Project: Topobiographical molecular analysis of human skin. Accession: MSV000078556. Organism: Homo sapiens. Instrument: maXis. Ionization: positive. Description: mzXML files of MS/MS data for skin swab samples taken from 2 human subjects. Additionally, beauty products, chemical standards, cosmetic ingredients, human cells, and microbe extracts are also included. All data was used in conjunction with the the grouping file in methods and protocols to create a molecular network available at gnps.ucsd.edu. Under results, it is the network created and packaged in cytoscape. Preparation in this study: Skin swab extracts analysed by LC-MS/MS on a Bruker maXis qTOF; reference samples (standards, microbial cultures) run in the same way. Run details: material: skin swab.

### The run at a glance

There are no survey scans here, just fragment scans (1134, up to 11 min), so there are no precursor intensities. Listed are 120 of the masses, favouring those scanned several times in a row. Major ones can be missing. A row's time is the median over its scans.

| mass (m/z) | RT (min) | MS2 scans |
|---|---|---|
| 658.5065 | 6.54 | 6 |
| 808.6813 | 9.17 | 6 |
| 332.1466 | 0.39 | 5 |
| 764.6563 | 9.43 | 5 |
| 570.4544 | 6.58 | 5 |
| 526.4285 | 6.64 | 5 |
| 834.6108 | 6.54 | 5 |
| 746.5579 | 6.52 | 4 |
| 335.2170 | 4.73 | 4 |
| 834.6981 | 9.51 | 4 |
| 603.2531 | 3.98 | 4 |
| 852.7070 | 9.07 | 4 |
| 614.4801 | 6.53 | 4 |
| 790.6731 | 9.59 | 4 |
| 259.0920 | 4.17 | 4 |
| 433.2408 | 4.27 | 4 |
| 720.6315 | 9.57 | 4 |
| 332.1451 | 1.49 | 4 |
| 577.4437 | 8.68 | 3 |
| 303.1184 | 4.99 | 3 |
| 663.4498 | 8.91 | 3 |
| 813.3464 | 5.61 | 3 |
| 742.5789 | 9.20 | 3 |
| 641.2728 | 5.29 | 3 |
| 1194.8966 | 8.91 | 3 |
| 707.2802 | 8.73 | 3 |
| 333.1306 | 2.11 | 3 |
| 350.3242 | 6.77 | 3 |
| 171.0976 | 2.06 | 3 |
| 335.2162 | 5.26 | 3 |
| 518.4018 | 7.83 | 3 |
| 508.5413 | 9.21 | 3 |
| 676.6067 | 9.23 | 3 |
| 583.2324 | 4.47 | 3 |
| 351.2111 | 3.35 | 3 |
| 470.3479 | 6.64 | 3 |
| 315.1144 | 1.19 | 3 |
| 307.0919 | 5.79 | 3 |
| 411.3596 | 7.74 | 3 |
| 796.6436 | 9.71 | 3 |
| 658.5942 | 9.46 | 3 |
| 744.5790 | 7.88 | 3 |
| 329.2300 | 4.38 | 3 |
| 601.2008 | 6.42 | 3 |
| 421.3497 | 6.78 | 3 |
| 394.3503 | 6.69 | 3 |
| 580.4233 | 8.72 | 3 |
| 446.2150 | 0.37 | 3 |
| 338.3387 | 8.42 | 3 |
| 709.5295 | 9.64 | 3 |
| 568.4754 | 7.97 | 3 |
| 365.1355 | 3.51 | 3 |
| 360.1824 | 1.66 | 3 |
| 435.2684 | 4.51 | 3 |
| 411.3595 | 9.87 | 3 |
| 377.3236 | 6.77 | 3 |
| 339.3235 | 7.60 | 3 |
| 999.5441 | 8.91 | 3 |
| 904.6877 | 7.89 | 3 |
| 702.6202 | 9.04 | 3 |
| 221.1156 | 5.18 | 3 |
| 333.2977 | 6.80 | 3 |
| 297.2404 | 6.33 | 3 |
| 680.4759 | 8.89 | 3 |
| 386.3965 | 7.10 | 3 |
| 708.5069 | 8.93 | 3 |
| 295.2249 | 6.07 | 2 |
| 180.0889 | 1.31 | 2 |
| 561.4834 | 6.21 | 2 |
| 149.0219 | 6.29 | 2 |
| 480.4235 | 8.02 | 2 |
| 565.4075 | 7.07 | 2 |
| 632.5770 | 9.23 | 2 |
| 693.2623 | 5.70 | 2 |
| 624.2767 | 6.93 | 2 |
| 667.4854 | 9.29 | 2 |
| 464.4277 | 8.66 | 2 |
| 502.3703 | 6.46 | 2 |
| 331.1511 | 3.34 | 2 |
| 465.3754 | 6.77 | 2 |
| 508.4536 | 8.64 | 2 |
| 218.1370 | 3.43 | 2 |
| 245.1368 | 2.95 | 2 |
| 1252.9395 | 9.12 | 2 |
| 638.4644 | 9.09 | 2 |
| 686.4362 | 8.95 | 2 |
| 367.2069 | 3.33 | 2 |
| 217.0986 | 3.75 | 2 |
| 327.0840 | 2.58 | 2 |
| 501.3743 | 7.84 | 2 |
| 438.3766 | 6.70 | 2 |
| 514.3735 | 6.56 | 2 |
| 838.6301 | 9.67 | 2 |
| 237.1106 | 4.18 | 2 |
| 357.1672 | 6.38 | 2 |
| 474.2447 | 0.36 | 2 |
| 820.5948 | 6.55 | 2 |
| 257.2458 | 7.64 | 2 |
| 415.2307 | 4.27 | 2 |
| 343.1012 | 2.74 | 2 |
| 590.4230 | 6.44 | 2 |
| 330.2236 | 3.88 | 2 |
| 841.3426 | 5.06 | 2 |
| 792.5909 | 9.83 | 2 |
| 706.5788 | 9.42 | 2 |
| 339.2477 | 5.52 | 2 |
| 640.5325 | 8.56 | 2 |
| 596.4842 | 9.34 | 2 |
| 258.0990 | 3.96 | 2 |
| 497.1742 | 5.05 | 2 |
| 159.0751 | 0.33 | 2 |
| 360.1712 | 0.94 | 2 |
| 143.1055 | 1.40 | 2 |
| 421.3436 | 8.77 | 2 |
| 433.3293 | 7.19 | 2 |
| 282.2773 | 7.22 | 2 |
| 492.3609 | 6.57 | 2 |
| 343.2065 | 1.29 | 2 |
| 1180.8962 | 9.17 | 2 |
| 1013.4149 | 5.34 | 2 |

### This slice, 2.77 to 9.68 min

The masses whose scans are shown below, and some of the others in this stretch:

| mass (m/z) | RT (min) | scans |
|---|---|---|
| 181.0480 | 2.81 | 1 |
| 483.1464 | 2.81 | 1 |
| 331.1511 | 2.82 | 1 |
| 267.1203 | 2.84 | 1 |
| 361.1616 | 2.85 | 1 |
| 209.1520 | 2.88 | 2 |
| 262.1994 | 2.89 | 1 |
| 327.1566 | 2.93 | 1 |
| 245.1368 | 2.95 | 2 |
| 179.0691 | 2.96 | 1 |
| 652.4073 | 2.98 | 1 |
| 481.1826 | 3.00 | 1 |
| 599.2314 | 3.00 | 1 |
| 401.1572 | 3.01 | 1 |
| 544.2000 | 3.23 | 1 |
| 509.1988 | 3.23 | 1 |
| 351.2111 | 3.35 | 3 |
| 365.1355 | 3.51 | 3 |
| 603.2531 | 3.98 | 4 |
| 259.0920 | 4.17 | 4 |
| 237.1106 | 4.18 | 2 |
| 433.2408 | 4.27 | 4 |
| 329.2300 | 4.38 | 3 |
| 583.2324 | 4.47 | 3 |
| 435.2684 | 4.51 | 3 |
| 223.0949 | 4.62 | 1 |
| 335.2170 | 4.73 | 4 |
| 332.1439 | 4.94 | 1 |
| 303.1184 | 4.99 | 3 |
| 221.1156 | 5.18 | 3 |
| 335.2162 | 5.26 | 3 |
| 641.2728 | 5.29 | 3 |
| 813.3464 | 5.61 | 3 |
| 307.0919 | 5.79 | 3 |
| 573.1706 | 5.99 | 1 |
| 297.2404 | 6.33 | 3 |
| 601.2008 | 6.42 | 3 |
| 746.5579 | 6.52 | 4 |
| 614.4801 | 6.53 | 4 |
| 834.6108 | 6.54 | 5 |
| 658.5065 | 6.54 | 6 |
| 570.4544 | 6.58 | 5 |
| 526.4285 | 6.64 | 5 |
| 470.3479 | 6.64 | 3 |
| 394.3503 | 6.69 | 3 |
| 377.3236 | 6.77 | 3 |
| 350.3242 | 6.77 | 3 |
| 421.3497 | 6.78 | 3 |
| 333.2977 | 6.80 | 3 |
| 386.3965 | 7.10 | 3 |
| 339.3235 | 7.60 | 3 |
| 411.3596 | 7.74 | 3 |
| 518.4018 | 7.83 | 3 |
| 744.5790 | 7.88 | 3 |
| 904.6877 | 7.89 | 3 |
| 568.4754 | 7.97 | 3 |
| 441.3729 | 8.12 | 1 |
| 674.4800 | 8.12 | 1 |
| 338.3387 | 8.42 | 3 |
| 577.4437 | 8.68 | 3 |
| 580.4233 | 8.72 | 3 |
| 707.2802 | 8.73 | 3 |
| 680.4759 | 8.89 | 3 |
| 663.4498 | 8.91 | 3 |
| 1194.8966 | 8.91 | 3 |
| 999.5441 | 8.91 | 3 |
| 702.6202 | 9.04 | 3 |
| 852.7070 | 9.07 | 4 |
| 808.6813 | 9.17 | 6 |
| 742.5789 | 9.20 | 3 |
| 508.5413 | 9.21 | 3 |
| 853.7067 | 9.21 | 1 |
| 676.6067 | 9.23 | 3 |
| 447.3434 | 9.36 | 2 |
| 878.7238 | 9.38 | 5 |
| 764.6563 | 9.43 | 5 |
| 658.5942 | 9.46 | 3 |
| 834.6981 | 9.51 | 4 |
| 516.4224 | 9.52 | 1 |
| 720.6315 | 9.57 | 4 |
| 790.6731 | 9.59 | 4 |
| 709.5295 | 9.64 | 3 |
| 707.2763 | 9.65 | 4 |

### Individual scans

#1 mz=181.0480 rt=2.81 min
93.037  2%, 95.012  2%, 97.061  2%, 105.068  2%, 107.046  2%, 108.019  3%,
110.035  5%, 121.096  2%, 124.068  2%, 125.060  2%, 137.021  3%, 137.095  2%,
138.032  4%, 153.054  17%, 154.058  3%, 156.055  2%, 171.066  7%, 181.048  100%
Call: Best ion formula, uncertain: C9H9O4+.
Assigned peaks: 181.048: C9H9O4+ (precursor); 153.054: C8H9O3+ (CO lost); 137.021: C7H5O3+ (C2H4O lost); 125.060: C7H9O2+ (C2O2 lost); 95.012: C5H3O2+ (C4H6O2 lost)

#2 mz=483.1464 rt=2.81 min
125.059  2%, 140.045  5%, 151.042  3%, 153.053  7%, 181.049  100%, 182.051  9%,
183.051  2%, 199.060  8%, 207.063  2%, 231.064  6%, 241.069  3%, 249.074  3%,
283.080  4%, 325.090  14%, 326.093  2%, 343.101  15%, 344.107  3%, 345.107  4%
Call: Tentatively 4-Hydroxy-2-methoxyphenol 1-O-(6-O-syringoyl)glucoside, COc1cc(O)ccc1OC1OC(COC(=O)c2cc(OC)c(O)c(OC)c2)C(O)C(O)C1O or a related isomer (C22H26O12, [M+H]+).
Possible structures for C22H26O12 [M+H]+ (probability): 21% 4-Hydroxy-2-methoxyphenol 1-O-(6-O-syringoyl)glucoside, COc1cc(O)ccc1OC1OC(COC(=O)c2cc(OC)c(O)c(OC)c2)C(O)C(O)C1O; 18% COc1cc(OC2OC(COC(=O)c3cc(OC)c(O)c(OC)c3)C(O)C(O)C2O)ccc1O; 61% other
Assigned peaks: 343.101: C15H19O9+ (C7H8O3 lost); 325.090: C15H17O8+ (C7H10O4 lost); 283.080: C13H15O7+; 231.064: C13H11O4+; 199.060: C9H11O5+; 181.049: C9H9O4+; 153.053: C8H9O3+

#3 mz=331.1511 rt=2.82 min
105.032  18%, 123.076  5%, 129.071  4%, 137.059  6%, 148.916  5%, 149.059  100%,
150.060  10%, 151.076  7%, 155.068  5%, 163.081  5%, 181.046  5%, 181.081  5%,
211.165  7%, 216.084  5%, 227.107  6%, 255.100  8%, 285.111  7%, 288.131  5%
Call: Best ion formula, uncertain: C19H23O5+. A better scan would help confirm this.
Assigned peaks: 285.111: C17H17O4+ (C2H6O lost); 255.100: C16H15O3+ (C3H8O2 lost); 227.107: C15H15O2+ (C4H8O3 lost); 155.068: C8H11O3+ (C11H12O2 lost); 151.076: C9H11O2+ (C10H12O3 lost); 149.059: C9H9O2+ (C10H14O3 lost); 137.059: C8H9O2+ (C11H14O3 lost); 105.032: C7H5O+

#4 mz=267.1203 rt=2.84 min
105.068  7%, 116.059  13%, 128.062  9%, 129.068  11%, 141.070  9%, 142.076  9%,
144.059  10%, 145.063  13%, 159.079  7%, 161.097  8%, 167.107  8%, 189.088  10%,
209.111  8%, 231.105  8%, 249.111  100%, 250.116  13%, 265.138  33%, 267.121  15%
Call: Best ion formula, uncertain: C14H19O5+. A better scan would help confirm this.
Assigned peaks: 267.121: C14H19O5+ (precursor); 249.111: C14H17O4+ (H2O lost); 189.088: C12H13O2+ (C2H6O3 lost); 167.107: C10H15O2+ (C4H4O3 lost); 159.079: C11H11O+ (C3H8O4 lost); 145.063: C10H9O+ (C4H10O4 lost); 141.070: C11H9+; 129.068: C10H9+ (C4H10O5 lost); 105.068: C8H9+ (C6H10O5 lost)

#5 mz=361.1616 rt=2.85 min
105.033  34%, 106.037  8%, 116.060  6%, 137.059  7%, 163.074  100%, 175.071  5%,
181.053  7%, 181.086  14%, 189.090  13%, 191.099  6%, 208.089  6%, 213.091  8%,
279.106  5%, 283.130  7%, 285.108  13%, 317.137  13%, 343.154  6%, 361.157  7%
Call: Best ion formula, uncertain: C20H25O6+.
Assigned peaks: 343.154: C20H23O5+ (H2O lost); 317.137: C18H21O5+ (C2H4O lost); 285.108: C17H17O4+ (C3H8O2 lost); 283.130: C18H19O3+ (C2H6O3 lost); 213.091: C14H13O2+ (C6H12O4 lost); 189.090: C12H13O2+ (C8H12O4 lost); 181.086: C10H13O3+ (C10H12O3 lost); 163.074: C10H11O2+ (C10H14O4 lost); 137.059: C8H9O2+; 105.033: C7H5O+

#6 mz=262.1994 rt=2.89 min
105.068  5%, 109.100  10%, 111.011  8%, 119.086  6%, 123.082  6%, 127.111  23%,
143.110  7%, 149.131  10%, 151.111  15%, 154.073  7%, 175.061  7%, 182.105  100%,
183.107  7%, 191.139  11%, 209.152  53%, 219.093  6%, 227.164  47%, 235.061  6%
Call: C13H28NO4+; most likely C13H24O4 as [M+NH4]+. No structure assigned. A better scan would help confirm this.
Assigned peaks: 227.164: C13H23O3+ (H2O + NH3 lost); 209.152: C13H21O2+ (2 H2O + NH3 lost); 151.111: C10H15O+; 149.131: C11H17+; 127.111: C8H15O+ (C5H13NO3 lost); 119.086: C9H11+; 109.100: C8H13+; 105.068: C8H9+

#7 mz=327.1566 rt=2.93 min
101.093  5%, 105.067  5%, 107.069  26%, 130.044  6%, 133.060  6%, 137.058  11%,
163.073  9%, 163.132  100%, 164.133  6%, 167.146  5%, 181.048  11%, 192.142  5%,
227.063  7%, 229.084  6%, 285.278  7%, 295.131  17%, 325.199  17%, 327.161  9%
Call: Best ion formula, uncertain: C20H23O4+. A better scan would help confirm this.

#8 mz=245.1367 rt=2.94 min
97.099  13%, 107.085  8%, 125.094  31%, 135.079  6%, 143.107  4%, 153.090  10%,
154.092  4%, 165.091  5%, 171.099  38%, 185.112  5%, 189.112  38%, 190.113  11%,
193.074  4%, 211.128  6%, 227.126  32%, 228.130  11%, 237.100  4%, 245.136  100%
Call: Ion formula C12H21O5+; adduct and structure open.
Assigned peaks: 245.136: C12H21O5+ (precursor); 227.126: C12H19O4+ (H2O lost); 189.112: C9H17O4+ (C3H4O lost); 171.099: C9H15O3+ (C3H6O2 lost); 165.091: C10H13O2+; 153.090: C9H13O2+ (C3H8O3 lost); 143.107: C8H15O2+ (C4H6O3 lost); 135.079: C9H11O+; 125.094: C8H13O+ (C4H8O4 lost); 107.085: C8H11+ (C4H10O5 lost)

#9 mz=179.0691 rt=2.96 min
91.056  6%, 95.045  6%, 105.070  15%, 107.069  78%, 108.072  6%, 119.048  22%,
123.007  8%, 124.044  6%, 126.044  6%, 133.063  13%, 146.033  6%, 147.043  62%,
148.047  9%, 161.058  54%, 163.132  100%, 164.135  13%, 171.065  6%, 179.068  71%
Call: C10H11O3+; most likely C10H10O3 as [M+H]+. No structure assigned.

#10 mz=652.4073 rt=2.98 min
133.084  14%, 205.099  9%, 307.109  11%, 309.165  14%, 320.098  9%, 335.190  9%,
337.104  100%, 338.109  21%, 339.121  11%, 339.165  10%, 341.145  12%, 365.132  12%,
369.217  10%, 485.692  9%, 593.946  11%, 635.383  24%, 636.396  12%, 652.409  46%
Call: Best ion formula, uncertain: C28H62NO15+. A better scan would help confirm this.

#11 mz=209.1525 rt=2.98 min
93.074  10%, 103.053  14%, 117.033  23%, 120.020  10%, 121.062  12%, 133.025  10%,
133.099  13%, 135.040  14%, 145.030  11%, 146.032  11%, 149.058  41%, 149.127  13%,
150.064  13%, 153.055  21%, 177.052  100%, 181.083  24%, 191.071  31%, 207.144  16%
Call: Best ion formula, uncertain: C13H21O2+. A better scan would help confirm this. Much of the strong signal is not assigned to this ion.

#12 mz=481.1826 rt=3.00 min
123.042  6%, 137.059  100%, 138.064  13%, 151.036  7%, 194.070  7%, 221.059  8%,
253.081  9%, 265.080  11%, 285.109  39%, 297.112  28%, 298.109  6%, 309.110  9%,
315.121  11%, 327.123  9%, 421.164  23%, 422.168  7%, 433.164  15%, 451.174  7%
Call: Best ion formula, uncertain: C27H29O8+. A better scan would help confirm this.
Assigned peaks: 451.174: C26H27O7+ (CH2O lost); 433.164: C26H25O6+ (CH4O2 lost); 421.164: C25H25O6+ (C2H4O2 lost); 327.123: C19H19O5+ (C8H10O3 lost); 315.121: C18H19O5+ (C9H10O3 lost); 309.110: C19H17O4+ (C8H12O4 lost); 297.112: C18H17O4+ (C9H12O4 lost); 285.109: C17H17O4+ (C10H12O4 lost); 221.059: C15H9O2+; 137.059: C8H9O2+; 123.042: C7H7O2+

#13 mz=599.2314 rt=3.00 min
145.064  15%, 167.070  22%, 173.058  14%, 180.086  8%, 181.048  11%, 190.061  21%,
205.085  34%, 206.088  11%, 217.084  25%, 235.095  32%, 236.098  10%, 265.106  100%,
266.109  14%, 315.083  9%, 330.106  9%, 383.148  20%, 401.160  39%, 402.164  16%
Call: Best ion formula, uncertain: C28H39O14+. A better scan would help confirm this.
Possible structures for C28H38O14 [M+H]+ (probability): 13% COc1cc(C2OC(c3cc(OC)c(OC4OC(CO)C(O)C(O)C4O)c(OC)c3)C(CO)C2CO)cc(OC)c1O; 8% ligraminol B, COc1cc(C2OC(c3cc(OC)c(O)c(OC)c3)C(COC3OC(CO)C(O)C(O)C3O)C2CO)cc(OC)c1O; 79% other
Assigned peaks: 315.083: C17H15O6+; 265.106: C14H17O5+; 235.095: C13H15O4+; 217.084: C13H13O3+; 205.085: C12H13O3+; 181.048: C9H9O4+; 173.058: C11H9O2+; 167.070: C9H11O3+; 145.064: C10H9O+

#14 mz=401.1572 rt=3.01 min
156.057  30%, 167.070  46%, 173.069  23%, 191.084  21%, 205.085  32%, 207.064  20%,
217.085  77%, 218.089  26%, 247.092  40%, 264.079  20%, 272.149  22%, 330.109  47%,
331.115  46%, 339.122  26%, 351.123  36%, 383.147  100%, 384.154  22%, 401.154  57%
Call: Best ion formula, uncertain: C22H25O7+.
Assigned peaks: 401.154: C22H25O7+ (precursor); 383.147: C22H23O6+ (H2O lost); 351.123: C21H19O5+; 339.122: C20H19O5+ (C2H6O2 lost); 331.115: C18H19O6+ (C4H6O lost); 247.092: C14H15O4+ (C8H10O3 lost); 217.085: C13H13O3+ (C9H12O4 lost); 207.064: C11H11O4+ (C11H14O3 lost); 205.085: C12H13O3+ (C10H12O4 lost); 191.084: C15H11+; 167.070: C9H11O3+

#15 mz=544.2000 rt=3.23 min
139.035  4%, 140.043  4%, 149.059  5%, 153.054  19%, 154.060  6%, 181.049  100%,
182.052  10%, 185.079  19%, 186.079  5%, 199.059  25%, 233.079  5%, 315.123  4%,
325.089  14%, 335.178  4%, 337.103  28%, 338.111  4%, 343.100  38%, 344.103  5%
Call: C24H34NO13+; most likely C24H30O13 as [M+NH4]+. No structure assigned. Likely class: Tannins.
Possible structures for C24H30O13 [M+NH4]+ (probability): 13% COc1cc(C(=O)OCC2OC(Oc3c(OC)cc(CO)cc3OC)C(O)C(O)C2O)cc(OC)c1O (in silico); 11% COc1cc(C(=O)OCC2OC(Oc3cc(OC)c(OC)c(OC)c3)C(O)C(O)C2O)cc(OC)c1O; 76% other
Assigned peaks: 343.100: C15H19O9+; 325.089: C15H17O8+; 233.079: C13H13O4+; 199.059: C9H11O5+; 185.079: C9H13O4+; 181.049: C9H9O4+; 153.054: C8H9O3+; 149.059: C9H9O2+

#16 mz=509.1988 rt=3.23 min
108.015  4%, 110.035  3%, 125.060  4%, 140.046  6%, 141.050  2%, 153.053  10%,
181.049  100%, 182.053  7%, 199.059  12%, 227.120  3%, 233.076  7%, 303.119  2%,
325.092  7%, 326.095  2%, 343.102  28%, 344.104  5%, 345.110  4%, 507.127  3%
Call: C25H33O11+; most likely C25H32O11 as [M+H]+. No structure assigned. Likely class: Tannins.
Assigned peaks: 345.110: C22H17O4+; 343.102: C15H19O9+ (C10H14O2 lost); 325.092: C15H17O8+ (C10H16O3 lost); 199.059: C9H11O5+; 181.049: C9H9O4+; 153.053: C8H9O3+

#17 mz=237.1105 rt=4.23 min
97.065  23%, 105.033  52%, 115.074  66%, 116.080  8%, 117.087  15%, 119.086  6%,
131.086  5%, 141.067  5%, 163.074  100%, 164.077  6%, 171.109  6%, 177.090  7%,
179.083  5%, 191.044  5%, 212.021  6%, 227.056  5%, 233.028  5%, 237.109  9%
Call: C13H17O4+; most likely C13H16O4 as [M+H]+. No structure assigned.
Possible structures for C13H16O4 [M+H]+ (probability): 11% 3-propanoyloxypropyl benzoate, CCC(=O)OCCCOC(=O)c1ccccc1; 5% CC(=O)COCC(C)OC(=O)c1ccccc1 (in silico); 84% other
Assigned peaks: 237.109: C13H17O4+ (precursor); 177.090: C11H13O2+ (C2H4O2 lost); 163.074: C10H11O2+ (C3H6O2 lost); 141.067: C11H9+; 131.086: C10H11+ (C3H6O4 lost); 119.086: C9H11+ (C4H6O4 lost); 115.074: C6H11O2+ (C7H6O2 lost); 105.033: C7H5O+ (C6H12O3 lost); 97.065: C6H9O+ (C7H8O3 lost)

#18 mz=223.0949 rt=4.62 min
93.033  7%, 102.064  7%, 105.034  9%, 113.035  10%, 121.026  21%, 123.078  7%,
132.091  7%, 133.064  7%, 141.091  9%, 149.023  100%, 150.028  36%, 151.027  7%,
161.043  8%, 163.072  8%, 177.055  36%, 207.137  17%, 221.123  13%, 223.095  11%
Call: Best ion formula, uncertain: C12H15O4+.
Possible structures for C12H14O4 [M+H]+ (probability): 26% Diethyl phthalate, CCOC(=O)c1ccccc1C(=O)OCC; 8% Monobutyl phthalate, CCCCOC(=O)c1ccccc1C(=O)O; 66% other
Assigned peaks: 223.095: C12H15O4+ (precursor); 177.055: C10H9O3+ (C2H6O lost); 149.023: C8H5O3+ (C4H10O lost); 141.091: C8H13O2+ (C4H2O2 lost); 133.064: C9H9O+ (C3H6O3 lost); 123.078: C8H11O+ (C4H4O3 lost); 105.034: C7H5O+ (C5H10O3 lost); 93.033: C6H5O+ (C6H10O3 lost)

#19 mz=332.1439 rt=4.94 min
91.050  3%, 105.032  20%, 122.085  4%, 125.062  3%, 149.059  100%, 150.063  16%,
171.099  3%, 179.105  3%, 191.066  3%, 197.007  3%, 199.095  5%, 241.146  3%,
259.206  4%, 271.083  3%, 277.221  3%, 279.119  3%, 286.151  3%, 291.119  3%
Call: Tentatively Diethylene glycol dibenzoate, O=C(OCCOCCOC(=O)c1ccccc1)c1ccccc1 or a related isomer (C18H18O5, [M+NH4]+).
Possible structures for C18H18O5 [M+NH4]+ (probability): 26% Diethylene glycol dibenzoate, O=C(OCCOCCOC(=O)c1ccccc1)c1ccccc1; 74% other
Assigned peaks: 199.095: C10H15O4+ (C8H7NO lost); 149.059: C9H9O2+ (C9H13NO3 lost); 105.032: C7H5O+

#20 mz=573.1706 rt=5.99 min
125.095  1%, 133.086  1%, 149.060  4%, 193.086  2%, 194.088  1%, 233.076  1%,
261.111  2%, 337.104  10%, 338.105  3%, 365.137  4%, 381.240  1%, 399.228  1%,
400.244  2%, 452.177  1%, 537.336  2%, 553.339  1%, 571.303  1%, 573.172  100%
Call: C30H30NaO10+; most likely C30H30O10 as [M+Na]+. No structure assigned. This ion alone may not settle the call.
Assigned peaks: 573.172: C30H30NaO10+ (precursor); 233.076: C11H14NaO4+; 193.086: C11H13O3+; 149.060: C9H9O2+; 133.086: C6H13O3+; 125.095: C8H13O+

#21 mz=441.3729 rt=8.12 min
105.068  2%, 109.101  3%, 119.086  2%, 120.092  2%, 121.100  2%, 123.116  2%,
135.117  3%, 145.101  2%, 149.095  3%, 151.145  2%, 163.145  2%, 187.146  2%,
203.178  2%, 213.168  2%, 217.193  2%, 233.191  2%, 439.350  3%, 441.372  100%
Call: Ion formula C30H49O2+; adduct and structure open.
Assigned peaks: 441.372: C30H49O2+ (precursor); 233.191: C16H25O+; 217.193: C16H25+; 203.178: C15H23+; 187.146: C14H19+; 149.095: C10H13O+; 145.101: C11H13+; 135.117: C10H15+; 123.116: C9H15+; 121.100: C9H13+; 119.086: C9H11+; 109.101: C8H13+; 105.068: C8H9+

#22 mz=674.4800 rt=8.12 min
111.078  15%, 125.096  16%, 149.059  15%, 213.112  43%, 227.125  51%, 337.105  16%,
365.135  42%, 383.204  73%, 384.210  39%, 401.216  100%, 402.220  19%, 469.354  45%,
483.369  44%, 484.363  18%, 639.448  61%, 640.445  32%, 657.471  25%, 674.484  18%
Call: Ion formula C36H68NO10+; adduct and structure open. Likely class: Glycerolipids.
Assigned peaks: 674.484: C36H68NO10+ (precursor); 640.445: C35H62NO9+; 639.448: C36H63O9+ (H2O + NH3 lost); 484.363: C27H50NO6+ (C9H18O4 lost); 483.369: C28H51O6+ (C8H17NO4 lost); 469.354: C27H49O6+; 401.216: C20H33O8+; 227.125: C12H19O4+; 213.112: C11H17O4+; 149.059: C9H9O2+; 125.096: C8H13O+; 111.078: C7H11O+

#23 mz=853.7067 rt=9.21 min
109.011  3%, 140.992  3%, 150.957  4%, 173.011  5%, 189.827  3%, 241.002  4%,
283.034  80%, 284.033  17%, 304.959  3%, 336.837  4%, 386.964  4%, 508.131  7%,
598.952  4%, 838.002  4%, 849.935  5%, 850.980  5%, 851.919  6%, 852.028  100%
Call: Best ion formula, uncertain: C54H94NO6+. The selected precursor is its M+1 isotope peak.

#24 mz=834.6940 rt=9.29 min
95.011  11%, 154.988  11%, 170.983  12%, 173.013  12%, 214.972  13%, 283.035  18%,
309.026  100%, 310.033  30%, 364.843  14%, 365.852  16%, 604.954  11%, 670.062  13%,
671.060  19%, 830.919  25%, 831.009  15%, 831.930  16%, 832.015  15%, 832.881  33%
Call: Best ion formula, uncertain: C54H92NO5+. This ion alone may not settle the call. Much of the strong signal is not assigned to this ion.

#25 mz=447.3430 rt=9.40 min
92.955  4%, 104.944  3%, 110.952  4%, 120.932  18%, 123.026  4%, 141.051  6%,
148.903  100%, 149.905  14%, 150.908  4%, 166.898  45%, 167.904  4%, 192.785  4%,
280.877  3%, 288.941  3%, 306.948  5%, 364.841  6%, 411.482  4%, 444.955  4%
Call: Best ion formula, uncertain: C28H47O4+. A better scan would help confirm this. Much of the strong signal is not assigned to this ion.

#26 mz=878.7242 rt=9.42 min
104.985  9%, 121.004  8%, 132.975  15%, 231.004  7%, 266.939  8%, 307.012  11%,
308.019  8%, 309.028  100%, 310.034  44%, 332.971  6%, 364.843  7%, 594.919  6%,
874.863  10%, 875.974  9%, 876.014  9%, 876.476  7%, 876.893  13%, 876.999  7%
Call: Best ion formula, uncertain: C56H96NO6+.

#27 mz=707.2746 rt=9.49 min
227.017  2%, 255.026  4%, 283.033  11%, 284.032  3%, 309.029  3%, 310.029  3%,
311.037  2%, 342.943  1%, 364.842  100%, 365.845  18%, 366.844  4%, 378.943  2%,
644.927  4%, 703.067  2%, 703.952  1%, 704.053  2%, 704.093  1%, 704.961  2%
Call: Best ion formula, uncertain: C40H44NaO10+. This ion alone may not settle the call. Much of the strong signal is not assigned to this ion.

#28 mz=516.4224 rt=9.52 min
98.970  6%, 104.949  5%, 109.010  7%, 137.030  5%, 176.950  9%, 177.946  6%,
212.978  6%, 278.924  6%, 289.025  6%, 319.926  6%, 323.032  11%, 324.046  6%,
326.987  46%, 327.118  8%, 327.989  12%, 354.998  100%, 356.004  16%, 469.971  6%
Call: Ion formula C29H58NO6+; adduct and structure open. A better scan would help confirm this. Much of the strong signal is not assigned to this ion.

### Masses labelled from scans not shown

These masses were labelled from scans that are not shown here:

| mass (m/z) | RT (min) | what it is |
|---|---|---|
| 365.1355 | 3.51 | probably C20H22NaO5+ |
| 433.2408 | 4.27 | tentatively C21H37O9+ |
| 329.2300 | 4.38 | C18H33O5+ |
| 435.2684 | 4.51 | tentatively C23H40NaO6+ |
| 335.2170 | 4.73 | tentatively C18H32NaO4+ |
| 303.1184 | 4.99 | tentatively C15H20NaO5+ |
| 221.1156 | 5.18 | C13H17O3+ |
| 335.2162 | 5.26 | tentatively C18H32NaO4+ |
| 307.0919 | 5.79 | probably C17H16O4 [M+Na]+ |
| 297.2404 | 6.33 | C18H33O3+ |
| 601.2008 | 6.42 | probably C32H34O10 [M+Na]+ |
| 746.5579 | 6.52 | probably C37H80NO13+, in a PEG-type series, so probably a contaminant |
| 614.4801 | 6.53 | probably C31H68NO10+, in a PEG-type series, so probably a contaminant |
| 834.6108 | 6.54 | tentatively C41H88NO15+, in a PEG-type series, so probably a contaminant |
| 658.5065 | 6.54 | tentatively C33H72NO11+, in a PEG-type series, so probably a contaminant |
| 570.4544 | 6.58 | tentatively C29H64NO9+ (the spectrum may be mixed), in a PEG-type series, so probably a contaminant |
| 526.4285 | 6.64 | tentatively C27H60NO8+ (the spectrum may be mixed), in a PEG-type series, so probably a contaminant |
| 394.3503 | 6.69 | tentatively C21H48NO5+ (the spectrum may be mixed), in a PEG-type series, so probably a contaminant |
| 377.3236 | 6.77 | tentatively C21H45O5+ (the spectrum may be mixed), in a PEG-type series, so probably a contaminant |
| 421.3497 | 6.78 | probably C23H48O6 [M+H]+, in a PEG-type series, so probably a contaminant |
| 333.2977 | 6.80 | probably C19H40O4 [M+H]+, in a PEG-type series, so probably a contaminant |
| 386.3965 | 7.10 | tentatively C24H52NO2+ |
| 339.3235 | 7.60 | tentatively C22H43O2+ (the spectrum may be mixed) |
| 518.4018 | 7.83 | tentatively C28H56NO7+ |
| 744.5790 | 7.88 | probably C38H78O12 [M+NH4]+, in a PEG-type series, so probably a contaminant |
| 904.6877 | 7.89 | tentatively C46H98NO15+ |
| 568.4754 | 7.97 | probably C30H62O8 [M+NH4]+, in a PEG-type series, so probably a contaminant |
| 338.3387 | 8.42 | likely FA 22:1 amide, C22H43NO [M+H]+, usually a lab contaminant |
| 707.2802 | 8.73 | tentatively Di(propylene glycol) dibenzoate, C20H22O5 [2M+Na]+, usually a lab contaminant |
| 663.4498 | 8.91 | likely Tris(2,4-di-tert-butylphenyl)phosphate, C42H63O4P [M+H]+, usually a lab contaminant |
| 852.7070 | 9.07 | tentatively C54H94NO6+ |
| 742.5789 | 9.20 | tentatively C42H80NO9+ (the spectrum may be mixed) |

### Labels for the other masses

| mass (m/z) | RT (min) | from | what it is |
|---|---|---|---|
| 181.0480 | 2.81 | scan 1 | tentatively C9H9O4+ |
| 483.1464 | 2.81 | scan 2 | tentatively 4-Hydroxy-2-methoxyphenol 1-O-(6-O-syringoyl)glucoside or an isomer, C22H26O12 [M+H]+ |
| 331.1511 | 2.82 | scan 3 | tentatively C19H23O5+ |
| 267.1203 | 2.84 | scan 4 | tentatively C14H19O5+ |
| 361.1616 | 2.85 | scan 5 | tentatively C20H25O6+ |
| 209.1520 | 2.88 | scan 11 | tentatively C13H21O2+ (the spectrum may be mixed) |
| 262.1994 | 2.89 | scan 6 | probably C13H24O4 [M+NH4]+ |
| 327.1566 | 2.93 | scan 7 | tentatively C20H23O4+ |
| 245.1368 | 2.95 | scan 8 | C12H21O5+ |
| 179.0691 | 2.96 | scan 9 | probably C10H10O3 [M+H]+ |
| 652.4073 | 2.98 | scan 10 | tentatively C28H62NO15+ |
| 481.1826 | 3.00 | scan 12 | tentatively C27H29O8+ |
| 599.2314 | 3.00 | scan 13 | tentatively C28H39O14+ |
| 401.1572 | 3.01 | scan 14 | tentatively C22H25O7+ |
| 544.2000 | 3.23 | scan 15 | probably C24H30O13 [M+NH4]+ |
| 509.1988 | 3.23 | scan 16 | probably C25H32O11 [M+H]+ |
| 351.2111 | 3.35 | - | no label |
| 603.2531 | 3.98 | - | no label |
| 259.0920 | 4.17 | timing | probably [M+Na]+ of the molecule that gives 237.1106 (C13H16O4) |
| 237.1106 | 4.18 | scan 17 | probably C13H16O4 [M+H]+ |
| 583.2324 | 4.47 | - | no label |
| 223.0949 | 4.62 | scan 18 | tentatively C12H15O4+ |
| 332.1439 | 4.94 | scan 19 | tentatively Diethylene glycol dibenzoate or an isomer, C18H18O5 [M+NH4]+, usually a lab contaminant |
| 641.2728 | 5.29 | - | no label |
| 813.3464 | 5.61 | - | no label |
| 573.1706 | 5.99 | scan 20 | probably C30H30O10 [M+Na]+ |
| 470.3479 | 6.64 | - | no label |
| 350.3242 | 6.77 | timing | probably [M+NH4]+ of the molecule that gives 333.2977 (C19H40O4), in a PEG-type series, so probably a contaminant |
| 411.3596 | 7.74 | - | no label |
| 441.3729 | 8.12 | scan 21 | C30H49O2+ |
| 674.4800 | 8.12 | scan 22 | C36H68NO10+ |
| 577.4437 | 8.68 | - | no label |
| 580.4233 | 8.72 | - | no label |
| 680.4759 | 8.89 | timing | probably [M+NH4]+ of the molecule that gives 663.4498 (likely Tris(2,4-di-tert-butylphenyl)phosphate), usually a lab contaminant |
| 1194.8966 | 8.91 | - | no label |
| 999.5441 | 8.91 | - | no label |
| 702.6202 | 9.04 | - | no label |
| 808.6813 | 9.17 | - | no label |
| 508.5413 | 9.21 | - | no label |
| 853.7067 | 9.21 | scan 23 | perhaps an isotope peak of C54H94NO6+ |
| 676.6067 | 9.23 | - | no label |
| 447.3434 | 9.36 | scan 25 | tentatively C28H47O4+ (the spectrum may be mixed) |
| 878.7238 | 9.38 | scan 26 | tentatively C56H96NO6+ |
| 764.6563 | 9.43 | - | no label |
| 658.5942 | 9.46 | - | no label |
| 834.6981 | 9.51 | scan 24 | tentatively C54H92NO5+ (the spectrum may be mixed) |
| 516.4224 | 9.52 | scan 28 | probably C29H58NO6+ (the spectrum may be mixed) |
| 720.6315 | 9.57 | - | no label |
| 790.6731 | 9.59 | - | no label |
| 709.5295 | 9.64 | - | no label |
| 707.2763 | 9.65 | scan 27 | tentatively C40H44NaO10+ (the spectrum may be mixed) |

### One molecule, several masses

- At 4.18 min, 2 masses probably come from one molecule, C13H16O4: 237.1106 [M+H]+ and 259.0920 [M+Na]+.
- At 6.80 min, 2 masses probably come from one molecule, C19H40O4, in a PEG-type series, so probably a contaminant: 333.2977 [M+H]+ and 350.3242 [M+NH4]+.
- At 8.91 min, 2 masses probably come from one molecule, likely Tris(2,4-di-tert-butylphenyl)phosphate (C42H63O4P), usually a lab contaminant: 663.4498 [M+H]+ and 680.4759 [M+NH4]+.